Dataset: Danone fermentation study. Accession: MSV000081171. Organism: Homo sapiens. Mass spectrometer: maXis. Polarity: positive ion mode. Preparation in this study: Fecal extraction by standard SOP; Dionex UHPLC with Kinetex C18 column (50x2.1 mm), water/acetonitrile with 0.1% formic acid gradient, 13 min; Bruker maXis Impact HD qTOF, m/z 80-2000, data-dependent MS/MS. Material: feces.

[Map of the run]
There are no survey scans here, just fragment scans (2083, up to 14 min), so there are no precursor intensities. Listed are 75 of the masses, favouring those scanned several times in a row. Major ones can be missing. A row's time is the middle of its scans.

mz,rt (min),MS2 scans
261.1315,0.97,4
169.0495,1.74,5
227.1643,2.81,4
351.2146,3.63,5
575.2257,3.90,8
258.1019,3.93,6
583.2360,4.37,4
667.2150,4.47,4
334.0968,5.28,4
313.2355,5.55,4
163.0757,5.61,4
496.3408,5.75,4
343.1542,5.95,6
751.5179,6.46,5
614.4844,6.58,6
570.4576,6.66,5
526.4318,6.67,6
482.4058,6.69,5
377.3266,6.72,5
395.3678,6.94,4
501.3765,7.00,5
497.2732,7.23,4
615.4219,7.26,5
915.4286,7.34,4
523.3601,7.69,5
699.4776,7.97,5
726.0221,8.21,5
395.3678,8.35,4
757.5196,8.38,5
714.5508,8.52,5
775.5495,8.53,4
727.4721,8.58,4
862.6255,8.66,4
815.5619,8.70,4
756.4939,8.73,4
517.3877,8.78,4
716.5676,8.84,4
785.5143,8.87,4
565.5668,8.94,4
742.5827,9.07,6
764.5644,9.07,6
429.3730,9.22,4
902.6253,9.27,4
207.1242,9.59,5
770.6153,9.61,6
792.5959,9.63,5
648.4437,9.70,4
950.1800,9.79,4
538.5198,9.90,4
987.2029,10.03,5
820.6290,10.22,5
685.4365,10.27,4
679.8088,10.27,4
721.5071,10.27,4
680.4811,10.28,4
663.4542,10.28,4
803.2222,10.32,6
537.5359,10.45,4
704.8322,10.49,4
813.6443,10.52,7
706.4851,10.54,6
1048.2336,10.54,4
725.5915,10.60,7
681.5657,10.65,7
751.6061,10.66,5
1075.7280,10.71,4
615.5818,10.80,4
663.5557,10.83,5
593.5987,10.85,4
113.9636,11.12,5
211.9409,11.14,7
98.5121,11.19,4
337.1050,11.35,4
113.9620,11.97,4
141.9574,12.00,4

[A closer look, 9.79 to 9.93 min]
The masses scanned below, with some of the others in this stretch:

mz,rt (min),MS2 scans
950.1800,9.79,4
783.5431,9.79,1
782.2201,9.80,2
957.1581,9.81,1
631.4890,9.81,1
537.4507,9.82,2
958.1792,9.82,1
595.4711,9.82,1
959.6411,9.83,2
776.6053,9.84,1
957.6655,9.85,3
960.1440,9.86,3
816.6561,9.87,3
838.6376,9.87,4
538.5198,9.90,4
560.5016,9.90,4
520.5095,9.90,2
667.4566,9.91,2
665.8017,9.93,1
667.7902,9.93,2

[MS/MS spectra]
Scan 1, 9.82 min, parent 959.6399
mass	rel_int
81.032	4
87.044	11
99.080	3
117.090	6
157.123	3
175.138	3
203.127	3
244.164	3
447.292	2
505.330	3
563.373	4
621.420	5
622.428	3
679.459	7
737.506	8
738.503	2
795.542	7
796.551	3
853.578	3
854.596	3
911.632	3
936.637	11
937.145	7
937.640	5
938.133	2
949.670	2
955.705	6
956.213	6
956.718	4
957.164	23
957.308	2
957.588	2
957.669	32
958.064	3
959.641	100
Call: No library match. No formula scored well. Fragments with one fitting formula: 157.123 C9H17O2+, 99.080 C6H11O+, 87.044 C4H7O2+.

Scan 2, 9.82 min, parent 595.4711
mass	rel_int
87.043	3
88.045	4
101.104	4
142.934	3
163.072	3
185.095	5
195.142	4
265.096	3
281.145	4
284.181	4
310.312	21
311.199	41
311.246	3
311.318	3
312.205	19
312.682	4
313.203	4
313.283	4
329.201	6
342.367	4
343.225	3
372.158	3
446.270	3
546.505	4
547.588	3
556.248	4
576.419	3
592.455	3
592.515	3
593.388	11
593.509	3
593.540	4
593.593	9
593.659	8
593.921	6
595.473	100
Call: Best ion formula, uncertain: C39H63O4+. This scan alone may not settle the call.

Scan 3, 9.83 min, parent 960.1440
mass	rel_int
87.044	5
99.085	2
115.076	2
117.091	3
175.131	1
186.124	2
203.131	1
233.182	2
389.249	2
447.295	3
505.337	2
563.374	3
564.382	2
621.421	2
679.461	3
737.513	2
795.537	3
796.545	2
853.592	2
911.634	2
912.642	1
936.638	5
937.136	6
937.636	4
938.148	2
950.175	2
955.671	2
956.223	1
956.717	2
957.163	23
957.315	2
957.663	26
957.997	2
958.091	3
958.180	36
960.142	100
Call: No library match. No formula scored well. Fragments with one fitting formula: 117.091 C6H13O2+, 115.076 C6H11O2+, 87.044 C4H7O2+.

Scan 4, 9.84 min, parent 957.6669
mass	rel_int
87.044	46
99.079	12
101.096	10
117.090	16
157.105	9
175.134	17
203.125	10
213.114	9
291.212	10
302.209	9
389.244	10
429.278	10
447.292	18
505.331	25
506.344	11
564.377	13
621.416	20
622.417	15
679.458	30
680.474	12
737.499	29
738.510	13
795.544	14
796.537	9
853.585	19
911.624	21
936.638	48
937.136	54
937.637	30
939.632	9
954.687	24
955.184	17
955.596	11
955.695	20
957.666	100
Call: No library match. No formula scored well. Precursor loses C2H6O to 911.624. Fragments with one fitting formula: 101.096 C6H13O+, 87.044 C4H7O2+.

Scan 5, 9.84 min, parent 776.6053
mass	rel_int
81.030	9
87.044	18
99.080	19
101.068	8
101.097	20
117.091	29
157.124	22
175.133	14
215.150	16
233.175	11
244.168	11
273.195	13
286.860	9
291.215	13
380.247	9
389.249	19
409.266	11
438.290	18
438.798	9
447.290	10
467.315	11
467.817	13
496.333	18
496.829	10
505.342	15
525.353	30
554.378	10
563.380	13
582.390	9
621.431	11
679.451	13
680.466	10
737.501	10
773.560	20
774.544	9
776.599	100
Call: Best ion formula, uncertain: C44H83NNaO8+. This ion alone may not settle the call.

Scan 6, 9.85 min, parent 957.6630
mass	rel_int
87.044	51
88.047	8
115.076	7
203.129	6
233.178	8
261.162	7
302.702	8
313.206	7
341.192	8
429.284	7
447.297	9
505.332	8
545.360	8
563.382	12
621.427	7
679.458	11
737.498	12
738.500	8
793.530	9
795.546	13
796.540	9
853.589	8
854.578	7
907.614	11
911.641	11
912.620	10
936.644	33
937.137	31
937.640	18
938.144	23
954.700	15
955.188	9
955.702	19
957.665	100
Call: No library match. No formula scored well. Fragments with one fitting formula: 115.076 C6H11O2+, 87.044 C4H7O2+.

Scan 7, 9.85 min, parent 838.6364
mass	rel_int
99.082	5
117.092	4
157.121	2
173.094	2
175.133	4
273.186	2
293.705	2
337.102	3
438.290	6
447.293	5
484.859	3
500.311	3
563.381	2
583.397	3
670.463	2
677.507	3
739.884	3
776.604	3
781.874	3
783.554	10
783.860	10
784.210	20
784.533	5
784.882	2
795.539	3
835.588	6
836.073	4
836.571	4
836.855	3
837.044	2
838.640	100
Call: Ion formula C46H89NNaO10+; adduct and structure open. This ion alone may not settle the call.

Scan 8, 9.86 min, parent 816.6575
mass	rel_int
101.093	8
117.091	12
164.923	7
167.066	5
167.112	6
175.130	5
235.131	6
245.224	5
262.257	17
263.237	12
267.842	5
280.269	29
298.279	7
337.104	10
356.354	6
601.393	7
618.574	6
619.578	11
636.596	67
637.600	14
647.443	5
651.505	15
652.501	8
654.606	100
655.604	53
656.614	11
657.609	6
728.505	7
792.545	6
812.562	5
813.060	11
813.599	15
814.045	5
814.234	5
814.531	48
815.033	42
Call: Best ion formula, uncertain: C46H90NO10+. This scan alone may not settle the call.

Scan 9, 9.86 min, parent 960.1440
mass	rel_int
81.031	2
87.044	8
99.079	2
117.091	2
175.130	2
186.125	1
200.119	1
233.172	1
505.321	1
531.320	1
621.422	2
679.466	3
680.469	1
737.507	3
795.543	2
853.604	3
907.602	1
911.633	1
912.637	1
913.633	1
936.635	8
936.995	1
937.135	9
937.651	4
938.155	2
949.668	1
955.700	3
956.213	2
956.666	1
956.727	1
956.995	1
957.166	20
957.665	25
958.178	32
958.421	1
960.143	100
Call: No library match. No formula scored well. Fragments with one fitting formula: 117.091 C6H13O2+, 87.044 C4H7O2+.

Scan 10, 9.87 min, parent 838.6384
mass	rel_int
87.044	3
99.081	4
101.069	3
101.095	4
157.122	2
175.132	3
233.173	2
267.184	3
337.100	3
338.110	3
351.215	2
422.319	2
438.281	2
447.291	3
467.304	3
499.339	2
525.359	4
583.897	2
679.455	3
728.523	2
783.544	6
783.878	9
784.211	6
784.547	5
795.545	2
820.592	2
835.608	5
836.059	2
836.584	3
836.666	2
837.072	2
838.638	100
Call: Ion formula C46H89NNaO10+; adduct and structure open. This ion alone may not settle the call.

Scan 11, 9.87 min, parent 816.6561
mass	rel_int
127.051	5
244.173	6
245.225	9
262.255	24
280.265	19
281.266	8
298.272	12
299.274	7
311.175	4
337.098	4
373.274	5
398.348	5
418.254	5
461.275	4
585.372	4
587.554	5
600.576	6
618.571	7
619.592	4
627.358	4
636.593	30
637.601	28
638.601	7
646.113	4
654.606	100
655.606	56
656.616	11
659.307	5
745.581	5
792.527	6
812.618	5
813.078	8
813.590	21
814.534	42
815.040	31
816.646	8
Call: Best ion formula, uncertain: C46H90NO10+. This scan alone may not settle the call.

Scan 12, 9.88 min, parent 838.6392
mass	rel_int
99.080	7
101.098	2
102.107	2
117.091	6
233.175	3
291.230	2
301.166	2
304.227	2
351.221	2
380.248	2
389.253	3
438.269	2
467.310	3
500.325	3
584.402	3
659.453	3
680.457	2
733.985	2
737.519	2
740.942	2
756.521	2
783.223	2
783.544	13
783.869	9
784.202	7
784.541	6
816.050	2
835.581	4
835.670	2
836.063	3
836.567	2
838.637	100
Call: Best ion formula, uncertain: C46H89NNaO10+. This ion alone may not settle the call.

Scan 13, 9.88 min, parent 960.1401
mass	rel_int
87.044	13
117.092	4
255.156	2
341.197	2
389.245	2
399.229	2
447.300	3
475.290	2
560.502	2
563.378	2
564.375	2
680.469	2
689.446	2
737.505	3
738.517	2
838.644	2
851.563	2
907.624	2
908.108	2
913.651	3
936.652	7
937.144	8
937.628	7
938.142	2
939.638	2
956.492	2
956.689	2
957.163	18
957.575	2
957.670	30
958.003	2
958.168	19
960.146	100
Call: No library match. No formula scored well. Fragments with one fitting formula: 117.092 C6H13O2+, 87.044 C4H7O2+.

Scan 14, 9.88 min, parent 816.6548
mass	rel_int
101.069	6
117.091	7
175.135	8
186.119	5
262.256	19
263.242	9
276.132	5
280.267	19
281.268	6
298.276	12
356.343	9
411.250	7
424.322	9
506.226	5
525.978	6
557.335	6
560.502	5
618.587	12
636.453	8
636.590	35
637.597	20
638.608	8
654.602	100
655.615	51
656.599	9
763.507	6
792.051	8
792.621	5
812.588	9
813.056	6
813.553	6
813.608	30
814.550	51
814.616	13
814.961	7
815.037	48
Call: Best ion formula, uncertain: C46H90NO10+. This scan alone may not settle the call.

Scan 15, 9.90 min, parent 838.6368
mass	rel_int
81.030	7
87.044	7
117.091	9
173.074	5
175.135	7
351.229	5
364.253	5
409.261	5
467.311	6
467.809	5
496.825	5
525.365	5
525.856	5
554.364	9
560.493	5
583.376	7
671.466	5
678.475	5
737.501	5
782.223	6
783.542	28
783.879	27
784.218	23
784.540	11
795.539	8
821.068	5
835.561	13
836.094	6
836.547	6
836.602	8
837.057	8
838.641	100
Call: Best ion formula, uncertain: C46H89NNaO10+. This ion alone may not settle the call.

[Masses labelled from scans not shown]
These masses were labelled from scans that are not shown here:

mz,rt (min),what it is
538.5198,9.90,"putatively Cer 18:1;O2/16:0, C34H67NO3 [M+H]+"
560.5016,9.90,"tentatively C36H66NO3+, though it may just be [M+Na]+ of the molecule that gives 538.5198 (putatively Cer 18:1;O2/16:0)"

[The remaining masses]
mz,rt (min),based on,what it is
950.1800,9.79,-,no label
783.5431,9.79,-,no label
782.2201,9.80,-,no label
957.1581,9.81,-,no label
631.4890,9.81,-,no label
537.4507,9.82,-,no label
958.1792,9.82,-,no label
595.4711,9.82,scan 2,tentatively C39H63O4+
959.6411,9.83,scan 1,no label
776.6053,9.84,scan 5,tentatively C44H83NNaO8+
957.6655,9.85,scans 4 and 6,no label
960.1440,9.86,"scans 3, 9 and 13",no label
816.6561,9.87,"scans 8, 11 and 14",tentatively C46H90NO10+
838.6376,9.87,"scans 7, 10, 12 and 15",probably C46H89NNaO10+
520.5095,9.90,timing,probably [M+H-H2O]+ of the molecule that gives 538.5198 (putatively Cer 18:1;O2/16:0)
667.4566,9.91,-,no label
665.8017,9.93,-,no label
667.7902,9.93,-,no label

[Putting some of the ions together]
- At 9.90 min, 2 masses probably come from one molecule, putatively Cer 18:1;O2/16:0 (C34H67NO3): 538.5198 [M+H]+ and 520.5095 [M+H-H2O]+.